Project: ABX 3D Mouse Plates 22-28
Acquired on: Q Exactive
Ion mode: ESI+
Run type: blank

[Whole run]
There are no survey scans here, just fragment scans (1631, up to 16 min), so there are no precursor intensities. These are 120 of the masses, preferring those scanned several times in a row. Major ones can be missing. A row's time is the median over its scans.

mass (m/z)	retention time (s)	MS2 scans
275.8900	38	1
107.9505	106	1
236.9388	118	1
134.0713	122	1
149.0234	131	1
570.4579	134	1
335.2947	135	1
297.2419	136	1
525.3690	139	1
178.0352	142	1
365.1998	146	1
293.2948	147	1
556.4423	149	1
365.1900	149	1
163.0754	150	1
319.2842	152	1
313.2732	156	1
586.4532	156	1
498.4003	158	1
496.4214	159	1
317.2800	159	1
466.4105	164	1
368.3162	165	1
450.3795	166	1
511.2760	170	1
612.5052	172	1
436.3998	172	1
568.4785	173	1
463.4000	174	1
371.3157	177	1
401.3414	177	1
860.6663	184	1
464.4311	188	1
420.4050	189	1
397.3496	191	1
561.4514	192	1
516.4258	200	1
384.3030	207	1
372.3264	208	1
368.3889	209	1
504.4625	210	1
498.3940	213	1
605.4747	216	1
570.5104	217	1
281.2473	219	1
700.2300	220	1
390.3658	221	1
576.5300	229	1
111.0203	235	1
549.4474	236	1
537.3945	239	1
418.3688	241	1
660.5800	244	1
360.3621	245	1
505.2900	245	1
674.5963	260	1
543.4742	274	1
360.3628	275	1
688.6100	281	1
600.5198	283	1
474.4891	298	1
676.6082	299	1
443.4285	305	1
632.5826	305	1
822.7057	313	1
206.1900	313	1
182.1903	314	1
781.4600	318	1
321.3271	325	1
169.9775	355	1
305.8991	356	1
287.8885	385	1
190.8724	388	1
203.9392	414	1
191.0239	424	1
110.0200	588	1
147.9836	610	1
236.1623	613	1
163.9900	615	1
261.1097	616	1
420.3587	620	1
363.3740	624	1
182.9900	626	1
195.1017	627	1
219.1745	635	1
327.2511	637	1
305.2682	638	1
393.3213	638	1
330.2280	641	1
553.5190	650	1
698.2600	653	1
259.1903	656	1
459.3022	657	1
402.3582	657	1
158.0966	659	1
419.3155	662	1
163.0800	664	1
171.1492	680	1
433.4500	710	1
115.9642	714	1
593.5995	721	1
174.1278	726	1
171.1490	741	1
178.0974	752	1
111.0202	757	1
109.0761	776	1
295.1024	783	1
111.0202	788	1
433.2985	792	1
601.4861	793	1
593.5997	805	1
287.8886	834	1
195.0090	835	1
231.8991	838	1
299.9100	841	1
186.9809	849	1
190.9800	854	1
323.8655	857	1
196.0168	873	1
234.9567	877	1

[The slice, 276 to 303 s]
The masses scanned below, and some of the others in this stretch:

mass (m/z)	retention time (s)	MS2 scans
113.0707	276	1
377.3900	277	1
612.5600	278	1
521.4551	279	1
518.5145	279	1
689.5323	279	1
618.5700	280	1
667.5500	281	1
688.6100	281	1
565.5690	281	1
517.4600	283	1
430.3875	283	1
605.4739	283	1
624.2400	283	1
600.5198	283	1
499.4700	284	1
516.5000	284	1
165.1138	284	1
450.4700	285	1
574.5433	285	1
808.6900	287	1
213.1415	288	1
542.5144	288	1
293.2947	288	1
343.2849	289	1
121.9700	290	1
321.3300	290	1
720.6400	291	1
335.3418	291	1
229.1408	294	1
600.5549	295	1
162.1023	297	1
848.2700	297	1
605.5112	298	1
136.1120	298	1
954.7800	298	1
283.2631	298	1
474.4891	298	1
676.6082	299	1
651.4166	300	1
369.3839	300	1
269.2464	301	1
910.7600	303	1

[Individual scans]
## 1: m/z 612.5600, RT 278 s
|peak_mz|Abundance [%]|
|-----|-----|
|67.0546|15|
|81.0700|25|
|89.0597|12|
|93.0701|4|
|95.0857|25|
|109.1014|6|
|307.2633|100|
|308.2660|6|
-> Ion formula probably C37H74NO5+. Estimated probability 0.71.
Peak formulas, by exact mass:
67.0546 C5H7+
81.0700 C6H9+
93.0701 C7H9+
95.0857 C7H11+
109.1014 C8H13+
307.2633 C20H35O2+

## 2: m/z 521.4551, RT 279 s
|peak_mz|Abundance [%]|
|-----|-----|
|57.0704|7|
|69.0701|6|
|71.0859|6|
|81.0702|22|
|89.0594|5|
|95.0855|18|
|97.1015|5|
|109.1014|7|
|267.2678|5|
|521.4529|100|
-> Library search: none. Formula candidates: C33H61O4+, score 0.58. Under C33H61O4+: peaks explained: 267.2678 C18H35O+, 109.1014 C8H13+, 97.1015 C7H13+, 95.0855 C7H11+, 81.0702 C6H9+, 71.0859 C5H11+, 69.0701 C5H9+, 57.0704 C4H9+.

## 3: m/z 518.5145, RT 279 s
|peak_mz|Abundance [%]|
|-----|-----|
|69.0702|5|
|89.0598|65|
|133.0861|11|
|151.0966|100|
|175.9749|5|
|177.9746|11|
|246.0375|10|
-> Ion formula probably C31H68NO4+. Estimated probability 0.72.
Peak formulas, by exact mass:
69.0702 C5H9+
151.0966 C6H15O4+
Ranked candidates for C31H64O4 [M+NH4]+:
2-[2-(2-pentacosoxyethoxy)ethoxy]ethanol, CCCCCCCCCCCCCCCCCCCCCCCCCOCCOCCOCCO 0.39
1-[2-[2-(2-dodecoxyethoxy)ethoxy]ethoxy]tridecane, CCCCCCCCCCCCCOCCOCCOCCOCCCCCCCCCCCC 0.19
something else 0.42

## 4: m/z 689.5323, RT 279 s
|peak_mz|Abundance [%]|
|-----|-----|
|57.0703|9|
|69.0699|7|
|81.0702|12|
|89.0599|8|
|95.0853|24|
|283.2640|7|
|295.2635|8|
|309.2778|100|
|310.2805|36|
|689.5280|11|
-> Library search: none. No formula scored well. Small ions: 95.0853 C7H11+, 89.0599 C4H9O2+, 81.0702 C6H9+, 69.0699 C5H9+, 57.0703 C4H9+.

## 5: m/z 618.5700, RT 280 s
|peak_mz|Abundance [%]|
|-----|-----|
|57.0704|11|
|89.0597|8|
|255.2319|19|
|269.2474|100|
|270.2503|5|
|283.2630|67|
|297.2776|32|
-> Ion formula probably C36H76NO6+. Estimated probability 0.66.
Peak formulas, by exact mass:
57.0704 C4H9+
255.2319 C16H31O2+
269.2474 C17H33O2+
283.2630 C18H35O2+
Ranked candidates for C36H72O6 [M+NH4]+:
2-[2-[2-(2-dodecoxyethoxy)ethoxy]ethoxy]ethyl hexadecanoate, CCCCCCCCCCCCCCCC(=O)OCCOCCOCCOCCOCCCCCCCCCCCC 0.10
CCCCCCCCCCCCCCCCCCCCCCCCCCCC(=O)OCCOCCOCCOCCO (in silico) 0.09
2-(hydroxymethyl)-6-triacontan-2-yloxyoxane-3,4,5-triol, CCCCCCCCCCCCCCCCCCCCCCCCCCCCC(C)OC1OC(CO)C(O)C(O)C1O 0.03
something else 0.78

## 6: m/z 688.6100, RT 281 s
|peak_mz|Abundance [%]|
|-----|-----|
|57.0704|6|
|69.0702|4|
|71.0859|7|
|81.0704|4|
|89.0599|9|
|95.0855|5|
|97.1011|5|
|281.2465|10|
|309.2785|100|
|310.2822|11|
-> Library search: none. Formula candidates: C40H82NO7+, score 0.81. Under C40H82NO7+: peaks explained: 309.2785 C20H37O2+, 281.2465 C18H33O2+, 97.1011 C7H13+, 95.0855 C7H11+, 81.0704 C6H9+, 71.0859 C5H11+, 69.0702 C5H9+, 57.0704 C4H9+.

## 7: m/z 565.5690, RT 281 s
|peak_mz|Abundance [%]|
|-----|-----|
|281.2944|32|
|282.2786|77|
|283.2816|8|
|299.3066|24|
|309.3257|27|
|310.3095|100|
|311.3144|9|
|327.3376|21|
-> Tentatively N-[2-(hexadecanoylamino)ethyl]octadecanamide, CCCCCCCCCCCCCCCCCC(=O)NCCNC(=O)CCCCCCCCCCCCCCC or a related isomer (C36H72N2O2, [M+H]+). Estimated probability 0.52. Likely class: Fatty Acyls.
Peak formulas, by exact mass:
281.2944 C18H37N2+
282.2786 C18H36NO+
299.3066 C18H39N2O+
309.3257 C20H41N2+
310.3095 C20H40NO+
327.3376 C20H43N2O+
Ranked candidates for C36H72N2O2 [M+H]+:
N-[2-(hexadecanoylamino)ethyl]octadecanamide, CCCCCCCCCCCCCCCCCC(=O)NCCNC(=O)CCCCCCCCCCCCCCC 0.43
something else 0.57

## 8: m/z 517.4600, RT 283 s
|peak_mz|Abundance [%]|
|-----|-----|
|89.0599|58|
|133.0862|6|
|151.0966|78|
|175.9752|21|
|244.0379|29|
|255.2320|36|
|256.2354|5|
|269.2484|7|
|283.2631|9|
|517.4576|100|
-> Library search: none. No formula scored well. Small ions: 133.0862 C6H13O3+, 89.0599 C4H9O2+. Possible markers: 89.0599 (polyethylene glycol unit).

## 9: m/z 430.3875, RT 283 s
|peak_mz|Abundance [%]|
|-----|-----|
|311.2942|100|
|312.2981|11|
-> Ion formula probably C25H52NO4+. Estimated probability 0.87.
Peak formulas, by exact mass:
311.2942 C20H39O2+
Ranked candidates for C25H52NO4 [M]+:
bis(2-hydroxyethyl)-methyl-(2-octadecanoyloxyethyl)azanium, CCCCCCCCCCCCCCCCCC(=O)OCC[N+](C)(CCO)CCO 0.27
something else 0.73

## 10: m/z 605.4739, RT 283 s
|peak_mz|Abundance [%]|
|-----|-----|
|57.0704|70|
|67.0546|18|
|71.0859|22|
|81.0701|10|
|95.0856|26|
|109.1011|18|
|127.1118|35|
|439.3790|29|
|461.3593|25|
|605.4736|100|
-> Likely formula C35H66O6 ([M+Na]+, ion C35H66NaO6+). Estimated probability 0.95. Likely class: Glycerolipids.
Peak formulas, by exact mass:
57.0704 C4H9+
67.0546 C5H7+
71.0859 C5H11+
81.0701 C6H9+
95.0856 C7H11+
109.1011 C8H13+
127.1118 C8H15O+
439.3790 C27H51O4+
461.3593 C27H50NaO4+
605.4736 C35H66NaO6+ (precursor)

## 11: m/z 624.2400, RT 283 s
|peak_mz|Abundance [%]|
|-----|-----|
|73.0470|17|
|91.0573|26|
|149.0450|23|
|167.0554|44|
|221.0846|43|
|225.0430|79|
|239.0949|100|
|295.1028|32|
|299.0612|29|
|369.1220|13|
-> Likely siloxane background ion. Estimated probability 0.95.

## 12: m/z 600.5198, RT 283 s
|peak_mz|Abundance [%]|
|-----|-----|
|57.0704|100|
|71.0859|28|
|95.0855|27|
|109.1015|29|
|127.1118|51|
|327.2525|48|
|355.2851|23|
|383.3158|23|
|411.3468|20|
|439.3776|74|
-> Elutes with scan 10, and the two masses fit one molecule, C35H66O6, as [M+Na]+ there and [M+NH4]+ here. [M+NH4]+ of TG 32:0, C35H66O6 (rule-based lipid annotation).
Peak formulas, by exact mass:
57.0704 C4H9+
71.0859 C5H11+
95.0855 C7H11+
109.1015 C8H13+
127.1118 C8H15O+
327.2525 C19H35O4+
355.2851 C21H39O4+
383.3158 C23H43O4+
411.3468 C25H47O4+
439.3776 C27H51O4+

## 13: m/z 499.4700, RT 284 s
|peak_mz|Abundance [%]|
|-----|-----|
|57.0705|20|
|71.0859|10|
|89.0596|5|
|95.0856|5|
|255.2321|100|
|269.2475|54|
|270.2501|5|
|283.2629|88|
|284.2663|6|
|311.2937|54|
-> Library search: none. Formula candidates: C31H63O4+, score 0.39. Small ions: 95.0856 C7H11+, 71.0859 C5H11+, 57.0705 C4H9+.

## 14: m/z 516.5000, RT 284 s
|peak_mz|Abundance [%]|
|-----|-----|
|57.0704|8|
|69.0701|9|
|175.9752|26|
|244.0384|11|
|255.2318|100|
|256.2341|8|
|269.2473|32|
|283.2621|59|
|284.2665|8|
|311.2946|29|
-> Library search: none. Formula candidates: C31H66NO4+, score 0.62. Under C31H66NO4+: peaks explained: 283.2621 C18H35O2+, 269.2473 C17H33O2+, 255.2318 C16H31O2+, 69.0701 C5H9+, 57.0704 C4H9+.

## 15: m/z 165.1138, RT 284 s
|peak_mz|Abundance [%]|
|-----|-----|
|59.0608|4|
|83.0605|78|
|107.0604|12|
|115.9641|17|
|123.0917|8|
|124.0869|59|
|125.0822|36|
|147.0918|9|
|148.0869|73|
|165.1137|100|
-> Ion formula C8H13N4+; adduct and structure open. Estimated probability 1.00.
Peak formulas, by exact mass:
59.0608 C2H7N2+
83.0605 C4H7N2+ (C4H6N2 lost)
107.0604 C6H7N2+ (C2H6N2 lost)
123.0917 C7H11N2+ (CH2N2 lost)
124.0869 C6H10N3+ (C2H3N lost)
125.0822 C5H9N4+ (C3H4 lost)
148.0869 C8H10N3+ (NH3 lost)
165.1137 C8H13N4+ (precursor)

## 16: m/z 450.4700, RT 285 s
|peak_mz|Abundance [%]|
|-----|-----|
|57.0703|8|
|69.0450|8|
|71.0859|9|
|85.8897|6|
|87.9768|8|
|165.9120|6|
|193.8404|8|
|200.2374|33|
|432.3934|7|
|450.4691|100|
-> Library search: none. No formula scored well. Small ions: 71.0859 C5H11+, 69.0450 C3H5N2+, 57.0703 C4H9+.

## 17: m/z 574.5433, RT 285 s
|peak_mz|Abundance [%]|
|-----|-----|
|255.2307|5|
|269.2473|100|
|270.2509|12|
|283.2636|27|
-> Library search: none. Formula candidates: C34H72NO5+, score 0.15.

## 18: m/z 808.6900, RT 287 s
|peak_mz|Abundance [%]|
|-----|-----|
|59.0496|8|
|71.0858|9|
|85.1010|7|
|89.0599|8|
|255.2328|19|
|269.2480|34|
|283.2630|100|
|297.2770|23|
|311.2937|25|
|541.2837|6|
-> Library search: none. No formula scored well. Small ions: 89.0599 C4H9O2+, 85.1010 C6H13+, 71.0858 C5H11+, 59.0496 C3H7O+.

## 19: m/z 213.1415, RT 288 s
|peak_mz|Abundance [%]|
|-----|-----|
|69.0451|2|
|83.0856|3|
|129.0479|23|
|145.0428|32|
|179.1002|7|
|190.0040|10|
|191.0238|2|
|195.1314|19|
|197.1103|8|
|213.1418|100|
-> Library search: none. No formula scored well. Losses from the precursor: H2O to 195.1314. Small ions: 83.0856 C6H11+, 69.0451 C3H5N2+.

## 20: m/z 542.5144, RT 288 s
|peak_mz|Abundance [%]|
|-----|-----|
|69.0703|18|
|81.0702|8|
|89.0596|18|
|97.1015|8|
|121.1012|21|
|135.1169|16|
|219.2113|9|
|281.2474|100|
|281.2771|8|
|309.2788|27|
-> Ion formula probably C33H68NO4+. Estimated probability 0.60.
Peak formulas, by exact mass:
69.0703 C5H9+
81.0702 C6H9+
97.1015 C7H13+
121.1012 C9H13+
135.1169 C10H15+
219.2113 C16H27+
281.2474 C18H33O2+

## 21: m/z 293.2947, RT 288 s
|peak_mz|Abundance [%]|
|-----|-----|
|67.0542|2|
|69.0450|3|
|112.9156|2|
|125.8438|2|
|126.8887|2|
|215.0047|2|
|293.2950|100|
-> Ion formula probably C19H37N2+.

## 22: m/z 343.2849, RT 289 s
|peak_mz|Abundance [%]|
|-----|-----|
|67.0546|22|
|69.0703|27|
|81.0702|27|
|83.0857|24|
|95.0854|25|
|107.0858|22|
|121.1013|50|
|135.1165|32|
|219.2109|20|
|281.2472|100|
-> Tentatively 2-(2-hydroxyethoxy)ethyl (Z)-hexadec-9-enoate, CCCCCCC=CCCCCCCCC(=O)OCCOCCO or a related isomer (C20H38O4, [M+H]+). Estimated probability 0.57. Likely class: Fatty Acyls.
Peak formulas, by exact mass:
67.0546 C5H7+
69.0703 C5H9+
81.0702 C6H9+
83.0857 C6H11+
95.0854 C7H11+
107.0858 C8H11+
121.1013 C9H13+
135.1165 C10H15+
281.2472 C18H33O2+ (C2H6O2 lost)

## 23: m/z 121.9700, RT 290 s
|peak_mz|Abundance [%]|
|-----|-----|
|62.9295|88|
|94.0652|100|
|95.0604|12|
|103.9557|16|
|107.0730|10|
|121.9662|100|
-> Likely inorganic or metal-containing ion. Estimated probability 0.80.

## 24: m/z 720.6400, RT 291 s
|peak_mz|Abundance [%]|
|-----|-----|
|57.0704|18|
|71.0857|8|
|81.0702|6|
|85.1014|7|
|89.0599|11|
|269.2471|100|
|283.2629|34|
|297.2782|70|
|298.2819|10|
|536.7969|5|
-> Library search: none. Formula candidates: C47H82N3O2+, score 0.15; C45H87NO3P+, score 0.09. Small ions: 89.0599 C4H9O2+, 85.1014 C6H13+, 81.0702 C6H9+, 71.0857 C5H11+, 57.0704 C4H9+.

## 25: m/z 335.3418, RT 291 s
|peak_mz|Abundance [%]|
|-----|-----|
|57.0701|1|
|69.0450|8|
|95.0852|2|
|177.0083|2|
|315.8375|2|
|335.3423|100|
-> Ion formula probably C22H43N2+. Estimated probability 0.84. Likely class: Azoles.
Peak formulas, by exact mass:
57.0701 C4H9+
69.0450 C3H5N2+
95.0852 C7H11+
335.3423 C22H43N2+ (precursor)

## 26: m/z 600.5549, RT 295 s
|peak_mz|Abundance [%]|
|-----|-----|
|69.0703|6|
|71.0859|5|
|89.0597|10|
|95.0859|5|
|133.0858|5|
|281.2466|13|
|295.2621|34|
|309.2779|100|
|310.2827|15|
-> Ion formula probably C36H74NO5+. Estimated probability 0.73.
Peak formulas, by exact mass:
69.0703 C5H9+
71.0859 C5H11+
95.0859 C7H11+
281.2466 C18H33O2+
295.2621 C19H35O2+
309.2779 C20H37O2+

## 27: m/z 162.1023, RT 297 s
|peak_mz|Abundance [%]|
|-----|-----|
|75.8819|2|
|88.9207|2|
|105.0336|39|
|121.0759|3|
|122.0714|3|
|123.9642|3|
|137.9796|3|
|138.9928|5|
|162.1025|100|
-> Ion formula C9H12N3+; adduct and structure open. This scan alone may not settle the call.

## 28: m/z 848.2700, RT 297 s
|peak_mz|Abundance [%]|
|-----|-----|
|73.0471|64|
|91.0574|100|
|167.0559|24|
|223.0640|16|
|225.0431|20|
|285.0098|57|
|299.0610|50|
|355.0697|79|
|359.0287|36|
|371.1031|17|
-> Likely siloxane background ion. Estimated probability 0.95.

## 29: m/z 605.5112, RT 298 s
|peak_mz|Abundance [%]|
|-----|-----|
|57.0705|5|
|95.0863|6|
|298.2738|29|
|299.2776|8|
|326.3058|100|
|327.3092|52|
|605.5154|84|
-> Ion formula probably C36H70NaO5+. This ion alone may not settle the call. Much of the strong signal is not assigned to this ion.

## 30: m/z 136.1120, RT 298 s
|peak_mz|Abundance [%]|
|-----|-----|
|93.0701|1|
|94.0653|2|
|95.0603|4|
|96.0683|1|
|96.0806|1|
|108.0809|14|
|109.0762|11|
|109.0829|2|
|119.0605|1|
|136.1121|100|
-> Ion formula C9H14N+; adduct and structure open.

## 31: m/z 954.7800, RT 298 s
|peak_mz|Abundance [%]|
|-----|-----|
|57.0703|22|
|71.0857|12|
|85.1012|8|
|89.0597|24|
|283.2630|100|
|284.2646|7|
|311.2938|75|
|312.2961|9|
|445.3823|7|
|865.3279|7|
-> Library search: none. No formula scored well. Small ions: 89.0597 C4H9O2+, 85.1012 C6H13+, 71.0857 C5H11+, 57.0703 C4H9+. Possible markers: 89.0597 (polyethylene glycol unit).

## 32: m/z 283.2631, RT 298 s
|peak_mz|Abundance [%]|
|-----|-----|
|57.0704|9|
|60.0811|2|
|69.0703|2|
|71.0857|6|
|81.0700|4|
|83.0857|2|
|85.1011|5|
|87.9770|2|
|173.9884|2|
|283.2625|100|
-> Ion formula C18H35O2+; adduct and structure open. Estimated probability 1.00.
Peak formulas, by exact mass:
57.0704 C4H9+
69.0703 C5H9+
71.0857 C5H11+
81.0700 C6H9+
83.0857 C6H11+
85.1011 C6H13+
283.2625 C18H35O2+ (precursor)

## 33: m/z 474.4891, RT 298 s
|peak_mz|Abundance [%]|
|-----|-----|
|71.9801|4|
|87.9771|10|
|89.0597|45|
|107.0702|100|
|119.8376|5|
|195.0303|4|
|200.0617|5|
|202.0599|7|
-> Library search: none. No formula scored well. Small ions: 107.0702 C4H11O3+, 89.0597 C4H9O2+. Possible markers: 89.0597 (polyethylene glycol unit).

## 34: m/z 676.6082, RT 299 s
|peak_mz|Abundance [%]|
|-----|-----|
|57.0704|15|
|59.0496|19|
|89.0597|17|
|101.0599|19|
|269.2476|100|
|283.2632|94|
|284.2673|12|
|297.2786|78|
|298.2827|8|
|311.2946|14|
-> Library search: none. Formula candidates: C39H82NO7+, score 0.67. Under C39H82NO7+: assigned product ions: 311.2946 C20H39O2+, 297.2786 C19H37O2+, 283.2632 C18H35O2+, 269.2476 C17H33O2+, 101.0599 C5H9O2+, 59.0496 C3H7O+, 57.0704 C4H9+.

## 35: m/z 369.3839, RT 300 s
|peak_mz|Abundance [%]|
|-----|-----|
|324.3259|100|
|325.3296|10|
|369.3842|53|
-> Tentatively Stearamidopropyl dimethylamine, CCCCCCCCCCCCCCCCCC(=O)NCCCN(C)C or a related isomer (C23H48N2O, [M+H]+). Estimated probability 0.52. Likely class: Fatty Acyls.
Peak formulas, by exact mass:
324.3259 C21H42NO+ (C2H7N lost)
369.3842 C23H49N2O+ (precursor)
Ranked candidates for C23H48N2O [M+H]+:
Stearamidopropyl dimethylamine, CCCCCCCCCCCCCCCCCC(=O)NCCCN(C)C 0.46
N-[3-(dimethylamino)propyl]-16-methylheptadecanamide, CC(C)CCCCCCCCCCCCCCC(=O)NCCCN(C)C 0.03
something else 0.51

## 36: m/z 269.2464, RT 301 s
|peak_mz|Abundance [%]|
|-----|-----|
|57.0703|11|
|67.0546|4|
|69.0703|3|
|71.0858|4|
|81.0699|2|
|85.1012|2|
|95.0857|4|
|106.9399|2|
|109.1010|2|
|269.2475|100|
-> Ion formula C17H33O2+; adduct and structure open. Estimated probability 1.00.
Peak formulas, by exact mass:
57.0703 C4H9+
67.0546 C5H7+
69.0703 C5H9+
71.0858 C5H11+
81.0699 C6H9+
85.1012 C6H13+
95.0857 C7H11+
109.1010 C8H13+
269.2475 C17H33O2+ (precursor)

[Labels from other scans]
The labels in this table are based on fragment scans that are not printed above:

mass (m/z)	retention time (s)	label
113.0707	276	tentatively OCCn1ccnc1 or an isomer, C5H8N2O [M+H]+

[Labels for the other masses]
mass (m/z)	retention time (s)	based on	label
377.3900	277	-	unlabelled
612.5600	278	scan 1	tentatively C37H74NO5+
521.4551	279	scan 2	unlabelled
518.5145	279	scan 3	tentatively C31H68NO4+
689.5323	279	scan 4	unlabelled
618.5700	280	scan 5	tentatively C36H76NO6+
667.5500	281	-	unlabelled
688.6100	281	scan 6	unlabelled
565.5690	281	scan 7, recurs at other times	tentatively N-[2-(hexadecanoylamino)ethyl]octadecanamide or an isomer, C36H72N2O2 [M+H]+, usually a lab contaminant (perhaps background, or a peak's tail)
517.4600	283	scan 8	unlabelled
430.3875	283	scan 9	tentatively C25H52NO4+
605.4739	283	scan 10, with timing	probably [M+Na]+ of the molecule that gives 600.5198 (TG 32:0)
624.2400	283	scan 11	probably a siloxane background ion
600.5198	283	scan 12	TG 32:0, C35H66O6 [M+NH4]+
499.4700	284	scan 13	unlabelled
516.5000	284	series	probably a PEG-type polymer or detergent, in a series with steps of C2H4O
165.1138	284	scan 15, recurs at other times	C8H13N4+ (perhaps background, or a peak's tail)
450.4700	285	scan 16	unlabelled
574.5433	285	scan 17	unlabelled
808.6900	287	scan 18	unlabelled
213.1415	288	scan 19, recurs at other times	unlabelled (perhaps background, or a peak's tail)
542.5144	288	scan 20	tentatively C33H68NO4+
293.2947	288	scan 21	tentatively C19H37N2+
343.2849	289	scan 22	tentatively 2-(2-hydroxyethoxy)ethyl (Z)-hexadec-9-enoate or an isomer, C20H38O4 [M+H]+, usually a lab contaminant
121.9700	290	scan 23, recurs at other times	probably an inorganic or metal-containing ion (perhaps background, or a peak's tail)
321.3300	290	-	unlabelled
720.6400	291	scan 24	unlabelled
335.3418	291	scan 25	tentatively C22H43N2+
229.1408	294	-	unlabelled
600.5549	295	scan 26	tentatively C36H74NO5+
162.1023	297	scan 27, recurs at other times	probably C9H12N3+ (perhaps background, or a peak's tail)
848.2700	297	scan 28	probably a siloxane background ion
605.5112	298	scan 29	tentatively C36H70NaO5+ (the spectrum may be mixed)
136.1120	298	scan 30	probably C9H14N+
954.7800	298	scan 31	unlabelled
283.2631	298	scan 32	C18H35O2+
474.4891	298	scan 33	unlabelled
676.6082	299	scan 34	unlabelled
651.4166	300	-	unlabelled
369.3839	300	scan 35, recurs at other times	tentatively Stearamidopropyl dimethylamine or an isomer, C23H48N2O [M+H]+, usually a lab contaminant (perhaps background, or a peak's tail)
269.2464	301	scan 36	C17H33O2+
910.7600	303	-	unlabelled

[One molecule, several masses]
- At 283 s, 2 masses probably come from one molecule, TG 32:0 (C35H66O6): 600.5198 [M+NH4]+ and 605.4739 [M+Na]+.